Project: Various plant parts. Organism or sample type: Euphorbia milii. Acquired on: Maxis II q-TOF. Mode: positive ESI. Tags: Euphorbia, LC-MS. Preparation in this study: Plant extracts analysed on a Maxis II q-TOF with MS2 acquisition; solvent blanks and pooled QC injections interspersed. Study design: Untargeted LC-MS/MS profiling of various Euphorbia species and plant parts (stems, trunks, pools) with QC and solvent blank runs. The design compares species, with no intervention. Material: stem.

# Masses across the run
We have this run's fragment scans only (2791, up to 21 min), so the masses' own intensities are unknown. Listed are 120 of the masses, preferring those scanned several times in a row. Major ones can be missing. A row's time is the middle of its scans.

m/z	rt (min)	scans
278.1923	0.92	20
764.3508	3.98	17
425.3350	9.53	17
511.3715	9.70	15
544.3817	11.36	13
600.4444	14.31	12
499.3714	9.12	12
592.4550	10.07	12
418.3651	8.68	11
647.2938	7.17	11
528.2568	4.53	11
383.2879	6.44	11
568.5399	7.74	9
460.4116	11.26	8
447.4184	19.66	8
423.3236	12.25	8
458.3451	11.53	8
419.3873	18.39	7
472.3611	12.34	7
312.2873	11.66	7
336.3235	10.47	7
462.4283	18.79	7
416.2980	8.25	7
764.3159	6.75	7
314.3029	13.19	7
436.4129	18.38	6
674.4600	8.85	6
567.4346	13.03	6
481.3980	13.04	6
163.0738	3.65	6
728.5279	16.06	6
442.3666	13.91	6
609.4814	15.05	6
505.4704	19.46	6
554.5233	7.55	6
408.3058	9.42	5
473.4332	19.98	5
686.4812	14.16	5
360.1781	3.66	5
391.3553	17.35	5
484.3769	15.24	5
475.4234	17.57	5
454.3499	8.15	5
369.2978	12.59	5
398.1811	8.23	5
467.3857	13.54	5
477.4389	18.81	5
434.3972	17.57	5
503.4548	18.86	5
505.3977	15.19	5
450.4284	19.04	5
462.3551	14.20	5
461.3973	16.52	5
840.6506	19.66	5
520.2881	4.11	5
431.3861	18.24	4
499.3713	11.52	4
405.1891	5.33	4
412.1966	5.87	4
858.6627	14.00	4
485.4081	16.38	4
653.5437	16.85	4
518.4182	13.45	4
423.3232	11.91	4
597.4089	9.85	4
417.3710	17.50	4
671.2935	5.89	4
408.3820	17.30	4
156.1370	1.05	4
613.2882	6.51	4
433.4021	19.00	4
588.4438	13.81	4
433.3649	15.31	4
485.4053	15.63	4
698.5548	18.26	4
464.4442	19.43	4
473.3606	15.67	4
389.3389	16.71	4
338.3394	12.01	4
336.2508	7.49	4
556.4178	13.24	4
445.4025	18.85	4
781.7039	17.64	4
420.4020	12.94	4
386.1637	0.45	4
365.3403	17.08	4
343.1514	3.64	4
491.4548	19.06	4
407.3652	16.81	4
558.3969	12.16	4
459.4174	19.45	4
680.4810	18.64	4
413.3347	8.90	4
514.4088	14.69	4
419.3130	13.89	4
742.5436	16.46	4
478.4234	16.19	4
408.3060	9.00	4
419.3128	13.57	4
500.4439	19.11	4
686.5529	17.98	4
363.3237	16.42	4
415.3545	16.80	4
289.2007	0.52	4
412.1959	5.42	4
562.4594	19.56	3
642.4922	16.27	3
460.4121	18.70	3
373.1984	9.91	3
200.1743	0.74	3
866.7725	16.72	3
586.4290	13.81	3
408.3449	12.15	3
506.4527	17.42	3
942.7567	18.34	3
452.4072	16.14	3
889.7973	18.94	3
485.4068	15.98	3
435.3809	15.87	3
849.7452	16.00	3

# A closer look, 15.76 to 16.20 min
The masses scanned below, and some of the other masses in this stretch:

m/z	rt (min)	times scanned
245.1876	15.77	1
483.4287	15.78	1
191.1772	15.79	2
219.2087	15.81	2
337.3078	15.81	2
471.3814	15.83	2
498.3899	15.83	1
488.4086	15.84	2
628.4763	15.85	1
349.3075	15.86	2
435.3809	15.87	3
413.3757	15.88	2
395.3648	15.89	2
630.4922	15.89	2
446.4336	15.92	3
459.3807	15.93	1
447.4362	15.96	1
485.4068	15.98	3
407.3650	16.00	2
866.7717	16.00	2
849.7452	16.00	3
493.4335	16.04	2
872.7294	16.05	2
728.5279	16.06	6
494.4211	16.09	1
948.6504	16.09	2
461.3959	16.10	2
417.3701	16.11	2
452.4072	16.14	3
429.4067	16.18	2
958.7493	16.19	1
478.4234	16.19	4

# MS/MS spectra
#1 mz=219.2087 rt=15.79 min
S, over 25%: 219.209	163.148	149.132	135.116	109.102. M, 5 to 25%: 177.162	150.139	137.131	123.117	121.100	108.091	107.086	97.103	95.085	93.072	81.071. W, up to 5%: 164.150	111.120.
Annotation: Composition C16H27+; not identified further. (p = 1.00).
Assigned peaks:
  81.071 C6H9+
  93.072 C7H9+
  95.085 C7H11+
  107.086 C8H11+
  109.102 C8H13+
  121.100 C9H13+ loss of C7H14
  123.117 C9H15+ loss of C7H12
  135.116 C10H15+ loss of C6H12
  137.131 C10H17+ loss of C6H10
  149.132 C11H17+ loss of C5H10
  163.148 C12H19+ loss of C4H8
  177.162 C13H21+ loss of C3H6
  219.209 C16H27+ (precursor)

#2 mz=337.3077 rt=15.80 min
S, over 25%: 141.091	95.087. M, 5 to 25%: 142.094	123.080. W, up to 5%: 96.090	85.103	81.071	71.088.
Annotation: Formula candidates: C22H41O2+, score 0.58. If C22H41O2+: assigned ions: 141.091 C8H13O2+, 123.080 C8H11O+, 95.087 C7H11+. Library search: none.

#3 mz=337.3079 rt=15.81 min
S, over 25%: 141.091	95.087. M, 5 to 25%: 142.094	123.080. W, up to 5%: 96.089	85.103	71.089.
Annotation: Formula candidates: C22H41O2+, score 0.60. If C22H41O2+: fragment formulas: 141.091 C8H13O2+, 123.080 C8H11O+, 95.087 C7H11+. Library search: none.

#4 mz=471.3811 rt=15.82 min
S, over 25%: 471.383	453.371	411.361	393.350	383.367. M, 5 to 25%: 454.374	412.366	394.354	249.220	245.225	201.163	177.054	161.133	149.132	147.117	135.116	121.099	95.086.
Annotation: Composition C31H51O3+; not identified further. (p = 1.00).
Assigned peaks:
  95.086 C7H11+
  135.116 C10H15+
  147.117 C11H15+
  149.132 C11H17+
  161.133 C12H17+
  177.054 C10H9O3+
  201.163 C15H21+
  245.225 C18H29+
  249.220 C17H29O+
  383.367 C28H47+ loss of C3H4O3
  393.350 C29H45+ loss of C2H6O3
  411.361 C29H47O+ loss of C2H4O2
  453.371 C31H49O2+ loss of H2O
  471.383 C31H51O3+ (precursor)

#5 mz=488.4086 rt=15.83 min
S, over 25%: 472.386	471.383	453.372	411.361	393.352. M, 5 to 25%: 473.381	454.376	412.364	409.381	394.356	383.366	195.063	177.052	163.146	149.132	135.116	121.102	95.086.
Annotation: Likely formula C31H50O3 ([M+NH4]+, ion C31H54NO3+). (p = 0.85).
Assigned peaks:
  95.086 C7H11+
  121.102 C9H13+
  135.116 C10H15+
  149.132 C11H17+
  163.146 C12H19+
  177.052 C10H9O3+
  383.366 C28H47+
  393.352 C29H45+
  409.381 C30H49+ loss of CH5NO3
  411.361 C29H47O+ loss of C2H7NO2
  453.372 C31H49O2+ loss of H2O + NH3
  471.383 C31H51O3+ loss of NH3

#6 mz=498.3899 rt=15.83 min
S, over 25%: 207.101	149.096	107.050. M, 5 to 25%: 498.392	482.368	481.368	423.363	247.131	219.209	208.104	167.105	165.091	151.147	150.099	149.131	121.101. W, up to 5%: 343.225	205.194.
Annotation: Formula candidates: C27H52N3O5+, score 0.14. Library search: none.

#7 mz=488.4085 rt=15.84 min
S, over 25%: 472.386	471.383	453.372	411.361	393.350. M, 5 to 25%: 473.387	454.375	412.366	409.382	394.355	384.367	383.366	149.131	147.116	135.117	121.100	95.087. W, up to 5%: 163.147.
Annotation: Likely formula C31H50O3 ([M+NH4]+, ion C31H54NO3+). (p = 0.85).
Assigned peaks:
  95.087 C7H11+
  121.100 C9H13+
  135.117 C10H15+
  147.116 C11H15+
  149.131 C11H17+
  163.147 C12H19+
  383.366 C28H47+
  393.350 C29H45+
  409.382 C30H49+ loss of CH5NO3
  411.361 C29H47O+ loss of C2H7NO2
  453.372 C31H49O2+ loss of H2O + NH3
  471.383 C31H51O3+ loss of NH3

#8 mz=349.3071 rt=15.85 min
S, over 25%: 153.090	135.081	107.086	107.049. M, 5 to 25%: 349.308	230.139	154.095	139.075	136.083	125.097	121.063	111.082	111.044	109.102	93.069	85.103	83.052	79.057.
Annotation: Low-mass fragments fit 111.082 C7H11O+, 109.102 C8H13+, 107.086 C8H11+. Formula candidates: C23H41O2+, score 0.37. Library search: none.

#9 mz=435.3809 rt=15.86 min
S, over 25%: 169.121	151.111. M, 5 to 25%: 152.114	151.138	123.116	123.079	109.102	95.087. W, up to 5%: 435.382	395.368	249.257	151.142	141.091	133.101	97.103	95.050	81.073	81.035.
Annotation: Tentative composition C28H51O3+. A better scan would help confirm this. (p = 0.90).
Assigned peaks:
  95.050 C6H7O+
  95.087 C7H11+
  109.102 C8H13+
  123.079 C8H11O+
  123.116 C9H15+
  133.101 C10H13+
  151.111 C10H15O+
  169.121 C10H17O2+
  435.382 C28H51O3+ (precursor)

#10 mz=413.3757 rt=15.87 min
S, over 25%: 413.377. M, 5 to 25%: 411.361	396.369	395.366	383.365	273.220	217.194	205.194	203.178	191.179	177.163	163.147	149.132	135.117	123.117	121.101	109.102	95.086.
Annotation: Likely formula C29H48O ([M+H]+, ion C29H49O+). (p = 0.87).
Assigned peaks:
  95.086 C7H11+
  109.102 C8H13+
  121.101 C9H13+
  123.117 C9H15+
  135.117 C10H15+
  149.132 C11H17+
  163.147 C12H19+
  177.163 C13H21+
  191.179 C14H23+
  203.178 C15H23+
  205.194 C15H25+
  217.194 C16H25+
  273.220 C19H29O+
  383.365 C28H47+ loss of CH2O
  395.366 C29H47+ loss of H2O
  413.377 C29H49O+ (precursor)

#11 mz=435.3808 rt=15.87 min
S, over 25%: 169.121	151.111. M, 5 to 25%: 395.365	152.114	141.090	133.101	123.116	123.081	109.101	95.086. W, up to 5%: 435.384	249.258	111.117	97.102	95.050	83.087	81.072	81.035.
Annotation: Composition C28H51O3+; not identified further. A better scan would help confirm this. (p = 0.91).
Assigned peaks:
  95.086 C7H11+
  109.101 C8H13+
  123.081 C8H11O+
  123.116 C9H15+
  133.101 C10H13+
  141.090 C8H13O2+
  151.111 C10H15O+
  169.121 C10H17O2+
  435.384 C28H51O3+ (precursor)

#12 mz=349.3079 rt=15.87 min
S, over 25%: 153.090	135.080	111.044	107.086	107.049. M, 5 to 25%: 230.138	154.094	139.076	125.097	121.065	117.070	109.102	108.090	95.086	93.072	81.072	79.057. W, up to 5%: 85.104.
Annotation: Low-mass fragments fit 109.102 C8H13+, 107.086 C8H11+, 95.086 C7H11+. Formula candidates: C23H41O2+, score 0.35. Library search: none.

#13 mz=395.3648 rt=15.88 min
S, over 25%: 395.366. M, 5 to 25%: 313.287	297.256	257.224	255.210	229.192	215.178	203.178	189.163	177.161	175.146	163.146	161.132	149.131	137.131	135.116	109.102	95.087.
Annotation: Comes out with scan 10, and the two masses fit one molecule, C29H48O, as [M+H]+ there and [M+H-H2O]+ here. The ion is then C29H47+.
Assigned peaks:
  95.087 C7H11+
  109.102 C8H13+
  135.116 C10H15+
  137.131 C10H17+
  149.131 C11H17+
  161.132 C12H17+
  163.146 C12H19+
  175.146 C13H19+
  177.161 C13H21+
  189.163 C14H21+
  203.178 C15H23+
  215.178 C16H23+
  229.192 C17H25+
  255.210 C19H27+
  257.224 C19H29+
  297.256 C22H33+ loss of C7H14
  313.287 C23H37+ loss of C6H10
  395.366 C29H47+ (precursor)

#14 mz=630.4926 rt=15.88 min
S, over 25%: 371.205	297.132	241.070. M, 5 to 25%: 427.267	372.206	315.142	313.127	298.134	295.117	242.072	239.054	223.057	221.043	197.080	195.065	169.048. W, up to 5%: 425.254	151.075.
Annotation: Likely formula C35H64O8 ([M+NH4]+, ion C35H68NO8+). (p = 0.89).
Assigned peaks:
  151.075 C9H11O2+
  169.048 C8H9O4+
  195.065 C10H11O4+
  197.080 C10H13O4+
  221.043 C11H9O5+
  223.057 C11H11O5+
  239.054 C11H11O6+
  241.070 C11H13O6+
  295.117 C15H19O6+
  297.132 C15H21O6+
  313.127 C15H21O7+
  315.142 C15H23O7+

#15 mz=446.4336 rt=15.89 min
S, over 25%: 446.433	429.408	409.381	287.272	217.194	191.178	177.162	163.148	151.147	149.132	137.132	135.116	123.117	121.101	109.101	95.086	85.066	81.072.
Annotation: Likely formula C30H52O ([M+NH4]+, ion C30H56NO+). (p = 0.82).
Assigned peaks:
  85.066 C5H9O+
  95.086 C7H11+
  109.101 C8H13+
  121.101 C9H13+
  123.117 C9H15+
  135.116 C10H15+
  137.132 C10H17+
  149.132 C11H17+
  151.147 C11H19+
  163.148 C12H19+
  177.162 C13H21+
  191.178 C14H23+
  217.194 C16H25+
  287.272 C21H35+
  429.408 C30H53O+ loss of NH3
  446.433 C30H56NO+ (precursor)

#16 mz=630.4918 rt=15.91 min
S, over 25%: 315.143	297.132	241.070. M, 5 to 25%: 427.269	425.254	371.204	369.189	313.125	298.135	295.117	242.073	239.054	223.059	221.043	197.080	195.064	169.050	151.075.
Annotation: Tentative composition C35H68NO8+. (p = 0.56).
Assigned peaks:
  151.075 C9H11O2+
  169.050 C8H9O4+
  195.064 C10H11O4+
  197.080 C10H13O4+
  221.043 C11H9O5+
  223.059 C11H11O5+
  239.054 C11H11O6+
  241.070 C11H13O6+
  295.117 C15H19O6+
  297.132 C15H21O6+
  315.143 C15H23O7+

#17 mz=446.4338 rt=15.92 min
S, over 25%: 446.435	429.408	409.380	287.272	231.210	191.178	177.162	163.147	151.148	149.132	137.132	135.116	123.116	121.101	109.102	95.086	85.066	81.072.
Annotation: Likely formula C30H52O ([M+NH4]+, ion C30H56NO+). (p = 0.82).
Assigned peaks:
  85.066 C5H9O+
  95.086 C7H11+
  109.102 C8H13+
  121.101 C9H13+
  123.116 C9H15+
  135.116 C10H15+
  137.132 C10H17+
  149.132 C11H17+
  151.148 C11H19+
  163.147 C12H19+
  177.162 C13H21+
  191.178 C14H23+
  231.210 C17H27+
  287.272 C21H35+
  429.408 C30H53O+ loss of NH3
  446.435 C30H56NO+ (precursor)

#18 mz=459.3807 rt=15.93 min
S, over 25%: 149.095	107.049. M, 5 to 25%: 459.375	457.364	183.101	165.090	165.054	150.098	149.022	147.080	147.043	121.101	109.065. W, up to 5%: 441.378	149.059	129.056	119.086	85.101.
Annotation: Formula candidates: C30H51O3+, score 0.69; C25H51N2O5+, score 0.22. If C30H51O3+: peaks explained: 183.101 C10H15O3+, 165.090 C10H13O2+, 165.054 C9H9O3+, 149.095 C10H13O+, 149.022 C8H5O3+, 147.080 C10H11O+, 147.043 C9H7O2+, 129.056 C6H9O3+, 121.101 C9H13+, 109.065 C7H9O+, 107.049 C7H7O+. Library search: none.

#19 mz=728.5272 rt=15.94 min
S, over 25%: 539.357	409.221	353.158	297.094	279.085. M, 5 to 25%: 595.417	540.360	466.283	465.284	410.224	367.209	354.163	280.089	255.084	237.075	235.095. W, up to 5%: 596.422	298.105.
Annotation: Formula candidates: C40H75NO8P+, score 0.14. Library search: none.

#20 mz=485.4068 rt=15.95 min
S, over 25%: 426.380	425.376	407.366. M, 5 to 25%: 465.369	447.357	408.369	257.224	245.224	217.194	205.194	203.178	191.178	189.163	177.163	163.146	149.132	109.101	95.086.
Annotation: Low-mass fragments fit 109.101 C8H13+, 95.086 C7H11+. Formula candidates: C31H53N2O2+, score 0.12. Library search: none.

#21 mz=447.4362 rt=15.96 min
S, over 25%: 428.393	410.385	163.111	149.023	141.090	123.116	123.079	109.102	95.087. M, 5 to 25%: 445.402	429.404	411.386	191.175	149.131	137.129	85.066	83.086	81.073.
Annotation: Tentative composition C30H56NO+. What was isolated is the M+1 isotope of that ion. (p = 0.79)

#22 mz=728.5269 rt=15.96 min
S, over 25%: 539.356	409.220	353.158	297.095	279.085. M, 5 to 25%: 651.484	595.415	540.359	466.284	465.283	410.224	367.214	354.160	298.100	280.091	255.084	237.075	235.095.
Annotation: Formula candidates: C40H75NO8P+, score 0.19. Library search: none.

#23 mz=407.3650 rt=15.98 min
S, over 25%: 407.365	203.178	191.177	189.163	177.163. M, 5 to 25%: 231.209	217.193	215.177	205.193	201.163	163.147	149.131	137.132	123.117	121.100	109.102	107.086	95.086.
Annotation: Composition C30H47+; not identified further. (p = 0.96).
Structure candidates for C30H50O2 [M+H-2H2O]+, most likely first:
  0.13 Betulin, C=C(C)C1CCC2(CO)CCC3(C)C(CCC4C5(C)CCC(O)C(C)(C)C5CCC43C)C12
  0.87 something else
Assigned peaks:
  95.086 C7H11+
  107.086 C8H11+
  109.102 C8H13+
  121.100 C9H13+
  123.117 C9H15+
  137.132 C10H17+
  149.131 C11H17+
  163.147 C12H19+
  177.163 C13H21+
  189.163 C14H21+
  191.177 C14H23+
  201.163 C15H21+
  203.178 C15H23+
  205.193 C15H25+
  215.177 C16H23+
  217.193 C16H25+
  231.209 C17H27+
  407.365 C30H47+ (precursor)

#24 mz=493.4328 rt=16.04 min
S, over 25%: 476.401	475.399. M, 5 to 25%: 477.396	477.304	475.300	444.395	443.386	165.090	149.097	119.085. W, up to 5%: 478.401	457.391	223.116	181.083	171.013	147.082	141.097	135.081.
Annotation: Tentative composition C30H57N2O3+. Another ion of the same compound would help confirm this. (p = 0.75).
Assigned peaks:
  119.085 C9H11+
  135.081 C9H11O+
  149.097 C10H13O+
  165.090 C10H13O2+

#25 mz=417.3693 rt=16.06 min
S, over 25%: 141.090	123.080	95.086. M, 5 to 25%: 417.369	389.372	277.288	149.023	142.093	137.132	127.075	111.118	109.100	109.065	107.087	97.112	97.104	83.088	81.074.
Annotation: Tentative composition C28H49O2+. (p = 0.83).
Assigned peaks:
  95.086 C7H11+
  107.087 C8H11+
  109.065 C7H9O+
  109.100 C8H13+
  111.118 C8H15+
  123.080 C8H11O+
  127.075 C7H11O2+
  137.132 C10H17+
  141.090 C8H13O2+
  277.288 C20H37+
  389.372 C27H49O+ loss of CO
  417.369 C28H49O2+ (precursor)

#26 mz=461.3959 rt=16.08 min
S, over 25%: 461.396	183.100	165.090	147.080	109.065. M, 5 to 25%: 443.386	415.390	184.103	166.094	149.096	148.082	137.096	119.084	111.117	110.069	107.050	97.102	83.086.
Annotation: Tentative composition C30H53O3+. A better scan would help confirm this. (p = 0.60).
Assigned peaks:
  83.086 C6H11+
  97.102 C7H13+
  107.050 C7H7O+
  109.065 C7H9O+
  111.117 C8H15+
  119.084 C9H11+
  137.096 C9H13O+
  147.080 C10H11O+
  149.096 C10H13O+
  165.090 C10H13O2+
  183.100 C10H15O3+
  415.390 C29H51O+ loss of CH2O2
  443.386 C30H51O2+ loss of H2O
  461.396 C30H53O3+ (precursor)

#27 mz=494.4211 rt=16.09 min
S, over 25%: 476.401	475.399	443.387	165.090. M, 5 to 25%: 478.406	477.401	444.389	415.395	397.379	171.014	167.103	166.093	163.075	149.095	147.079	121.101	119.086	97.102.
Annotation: Tentative composition C30H56NO4+. A better scan would help confirm this. (p = 0.80).
Assigned peaks:
  97.102 C7H13+
  119.086 C9H11+
  121.101 C9H13+
  147.079 C10H11O+
  149.095 C10H13O+
  163.075 C10H11O2+
  165.090 C10H13O2+
  397.379 C29H49+
  415.395 C29H51O+ loss of CH5NO3

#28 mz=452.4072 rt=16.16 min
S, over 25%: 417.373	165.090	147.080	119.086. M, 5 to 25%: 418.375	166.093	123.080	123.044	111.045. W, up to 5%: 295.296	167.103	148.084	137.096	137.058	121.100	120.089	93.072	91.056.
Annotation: Likely formula C28H50O3 ([M+NH4]+, ion C28H54NO3+). A better scan would help confirm this. (p = 0.76).
Assigned peaks:
  111.045 C6H7O2+
  119.086 C9H11+
  123.044 C7H7O2+
  123.080 C8H11O+
  137.096 C9H13O+
  147.080 C10H11O+
  165.090 C10H13O2+
  295.296 C20H39O+
  417.373 C28H49O2+ loss of H2O + NH3

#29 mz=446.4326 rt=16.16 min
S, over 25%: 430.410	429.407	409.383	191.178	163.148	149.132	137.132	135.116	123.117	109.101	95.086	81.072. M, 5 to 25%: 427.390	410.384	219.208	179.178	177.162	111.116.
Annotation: Likely formula C30H52O ([M+NH4]+, ion C30H56NO+). (p = 0.85).
Assigned peaks:
  95.086 C7H11+
  109.101 C8H13+
  111.116 C8H15+
  123.117 C9H15+
  135.116 C10H15+
  137.132 C10H17+
  149.132 C11H17+
  163.148 C12H19+
  177.162 C13H21+
  179.178 C13H23+
  191.178 C14H23+
  219.208 C16H27+
  429.407 C30H53O+ loss of NH3

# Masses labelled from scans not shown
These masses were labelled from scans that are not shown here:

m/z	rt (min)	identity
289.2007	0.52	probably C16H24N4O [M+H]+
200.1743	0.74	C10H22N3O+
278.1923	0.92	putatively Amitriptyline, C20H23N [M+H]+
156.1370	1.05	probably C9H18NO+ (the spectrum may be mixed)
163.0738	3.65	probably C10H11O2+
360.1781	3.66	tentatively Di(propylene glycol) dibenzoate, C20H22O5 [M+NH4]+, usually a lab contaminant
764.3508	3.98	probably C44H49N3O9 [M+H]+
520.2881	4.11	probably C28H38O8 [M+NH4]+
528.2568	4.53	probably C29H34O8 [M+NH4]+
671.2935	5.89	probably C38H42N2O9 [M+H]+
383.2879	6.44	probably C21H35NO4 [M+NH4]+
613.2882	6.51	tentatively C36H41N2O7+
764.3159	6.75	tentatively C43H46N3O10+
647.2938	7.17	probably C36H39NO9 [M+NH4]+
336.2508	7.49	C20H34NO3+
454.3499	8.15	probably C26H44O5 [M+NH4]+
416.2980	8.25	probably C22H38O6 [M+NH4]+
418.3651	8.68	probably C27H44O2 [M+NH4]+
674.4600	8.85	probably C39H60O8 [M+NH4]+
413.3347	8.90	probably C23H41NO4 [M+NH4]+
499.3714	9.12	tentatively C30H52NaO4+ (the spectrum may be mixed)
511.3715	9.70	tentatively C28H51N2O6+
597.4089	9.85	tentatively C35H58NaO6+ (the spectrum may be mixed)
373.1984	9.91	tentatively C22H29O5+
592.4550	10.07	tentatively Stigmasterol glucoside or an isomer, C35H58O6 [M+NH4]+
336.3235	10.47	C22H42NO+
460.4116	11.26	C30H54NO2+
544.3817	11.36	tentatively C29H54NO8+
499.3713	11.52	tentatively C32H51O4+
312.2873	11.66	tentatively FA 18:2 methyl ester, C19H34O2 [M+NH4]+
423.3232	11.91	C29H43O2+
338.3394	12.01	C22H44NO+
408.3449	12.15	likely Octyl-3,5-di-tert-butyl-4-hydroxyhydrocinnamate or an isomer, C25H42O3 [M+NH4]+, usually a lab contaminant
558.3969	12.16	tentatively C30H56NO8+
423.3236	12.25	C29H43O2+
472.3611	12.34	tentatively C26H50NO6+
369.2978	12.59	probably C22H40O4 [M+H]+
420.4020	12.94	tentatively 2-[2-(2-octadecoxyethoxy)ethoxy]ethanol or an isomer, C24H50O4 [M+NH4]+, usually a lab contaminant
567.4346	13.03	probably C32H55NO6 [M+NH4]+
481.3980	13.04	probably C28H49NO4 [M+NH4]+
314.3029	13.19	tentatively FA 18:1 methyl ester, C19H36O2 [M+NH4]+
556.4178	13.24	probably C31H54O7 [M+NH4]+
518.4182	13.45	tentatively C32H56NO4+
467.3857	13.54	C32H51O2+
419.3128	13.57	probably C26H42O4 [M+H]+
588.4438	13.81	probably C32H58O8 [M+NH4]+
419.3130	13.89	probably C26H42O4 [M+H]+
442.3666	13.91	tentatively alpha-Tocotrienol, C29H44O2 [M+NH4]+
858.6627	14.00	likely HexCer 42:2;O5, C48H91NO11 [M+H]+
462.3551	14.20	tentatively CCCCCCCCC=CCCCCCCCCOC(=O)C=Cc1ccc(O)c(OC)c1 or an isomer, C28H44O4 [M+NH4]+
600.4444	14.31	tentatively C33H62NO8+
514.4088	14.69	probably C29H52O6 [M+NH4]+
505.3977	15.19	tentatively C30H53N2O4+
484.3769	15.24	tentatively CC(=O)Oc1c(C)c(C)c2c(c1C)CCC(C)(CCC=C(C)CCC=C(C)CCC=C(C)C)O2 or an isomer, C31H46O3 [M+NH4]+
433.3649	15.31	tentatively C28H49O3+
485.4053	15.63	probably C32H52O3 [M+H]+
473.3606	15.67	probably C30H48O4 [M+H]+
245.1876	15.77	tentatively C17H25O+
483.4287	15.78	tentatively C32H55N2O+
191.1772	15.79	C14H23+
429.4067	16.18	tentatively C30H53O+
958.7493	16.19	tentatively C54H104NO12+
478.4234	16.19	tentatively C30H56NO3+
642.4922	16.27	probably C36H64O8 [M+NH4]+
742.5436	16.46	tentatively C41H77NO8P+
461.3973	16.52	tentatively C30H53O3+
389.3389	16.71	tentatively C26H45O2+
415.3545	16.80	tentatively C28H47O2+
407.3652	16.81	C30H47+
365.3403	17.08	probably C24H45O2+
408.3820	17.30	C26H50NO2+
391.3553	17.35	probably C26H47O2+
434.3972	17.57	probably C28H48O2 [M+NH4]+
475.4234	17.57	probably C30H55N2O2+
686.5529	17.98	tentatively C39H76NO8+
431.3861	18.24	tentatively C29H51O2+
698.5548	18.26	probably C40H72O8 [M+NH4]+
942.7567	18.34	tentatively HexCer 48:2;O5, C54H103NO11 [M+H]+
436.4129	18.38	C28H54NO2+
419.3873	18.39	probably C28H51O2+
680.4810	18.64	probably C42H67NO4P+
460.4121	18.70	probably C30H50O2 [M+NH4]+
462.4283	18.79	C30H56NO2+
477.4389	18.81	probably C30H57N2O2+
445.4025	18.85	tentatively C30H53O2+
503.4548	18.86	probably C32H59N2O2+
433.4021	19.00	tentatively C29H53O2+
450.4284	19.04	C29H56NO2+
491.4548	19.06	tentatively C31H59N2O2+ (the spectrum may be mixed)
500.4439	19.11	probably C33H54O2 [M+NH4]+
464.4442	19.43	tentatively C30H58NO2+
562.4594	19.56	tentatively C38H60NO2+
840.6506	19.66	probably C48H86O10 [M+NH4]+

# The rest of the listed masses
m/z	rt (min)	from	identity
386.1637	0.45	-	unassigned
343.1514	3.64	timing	probably [M+H]+ of the molecule that gives 360.1781 (tentatively Di(propylene glycol) dibenzoate), usually a lab contaminant
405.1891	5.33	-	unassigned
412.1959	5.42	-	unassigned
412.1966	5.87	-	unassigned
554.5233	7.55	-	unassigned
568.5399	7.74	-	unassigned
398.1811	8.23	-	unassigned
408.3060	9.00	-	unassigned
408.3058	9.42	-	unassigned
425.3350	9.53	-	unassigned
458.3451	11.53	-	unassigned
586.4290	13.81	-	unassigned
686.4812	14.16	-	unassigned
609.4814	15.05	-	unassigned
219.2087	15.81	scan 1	C16H27+
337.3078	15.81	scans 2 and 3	unassigned
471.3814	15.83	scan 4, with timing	probably [M+H]+ of the molecule that gives 488.4086 (C31H50O3)
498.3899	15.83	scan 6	unassigned
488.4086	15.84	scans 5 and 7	probably C31H50O3 [M+NH4]+
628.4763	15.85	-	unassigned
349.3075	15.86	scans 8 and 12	unassigned
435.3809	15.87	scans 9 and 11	tentatively C28H51O3+
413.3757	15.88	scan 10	probably C29H48O [M+H]+
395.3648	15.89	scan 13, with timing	probably [M+H-H2O]+ of the molecule that gives 413.3757 (C29H48O)
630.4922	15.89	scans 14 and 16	probably C35H64O8 [M+NH4]+
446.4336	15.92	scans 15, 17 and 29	probably C30H52O [M+NH4]+
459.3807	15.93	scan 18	unassigned
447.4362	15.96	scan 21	perhaps an isotope peak of C30H56NO+
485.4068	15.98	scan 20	unassigned
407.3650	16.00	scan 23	C30H47+
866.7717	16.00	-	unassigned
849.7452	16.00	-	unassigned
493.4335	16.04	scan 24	tentatively C30H57N2O3+
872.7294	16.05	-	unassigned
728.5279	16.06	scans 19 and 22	unassigned
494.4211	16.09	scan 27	tentatively C30H56NO4+
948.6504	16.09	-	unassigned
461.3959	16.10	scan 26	tentatively C30H53O3+
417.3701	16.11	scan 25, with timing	probably [M+H-H2O]+ of the molecule that gives 452.4072 (C28H50O3)
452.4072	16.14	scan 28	probably C28H50O3 [M+NH4]+
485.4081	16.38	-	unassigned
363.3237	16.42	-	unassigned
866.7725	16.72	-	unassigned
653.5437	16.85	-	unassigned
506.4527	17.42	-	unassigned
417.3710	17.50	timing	probably [M+H]+ of the molecule that gives 434.3972 (C28H48O2)
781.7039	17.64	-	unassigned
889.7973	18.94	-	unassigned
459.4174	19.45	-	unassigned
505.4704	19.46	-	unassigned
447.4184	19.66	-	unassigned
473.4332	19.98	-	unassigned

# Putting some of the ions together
- At 3.66 min, 2 masses probably come from one molecule, tentatively Di(propylene glycol) dibenzoate (C20H22O5), usually a lab contaminant: 360.1781 [M+NH4]+ and 343.1514 [M+H]+.
- At 15.84 min, 2 masses probably come from one molecule, C31H50O3: 488.4086 [M+NH4]+ and 471.3814 [M+H]+.
- At 15.88 min, 2 masses probably come from one molecule, C29H48O: 413.3757 [M+H]+ and 395.3648 [M+H-H2O]+.
- At 16.14 min, 2 masses probably come from one molecule, C28H50O3: 452.4072 [M+NH4]+ and 417.3701 [M+H-H2O]+.
- At 17.57 min, 2 masses probably come from one molecule, C28H48O2: 434.3972 [M+NH4]+ and 417.3710 [M+H]+.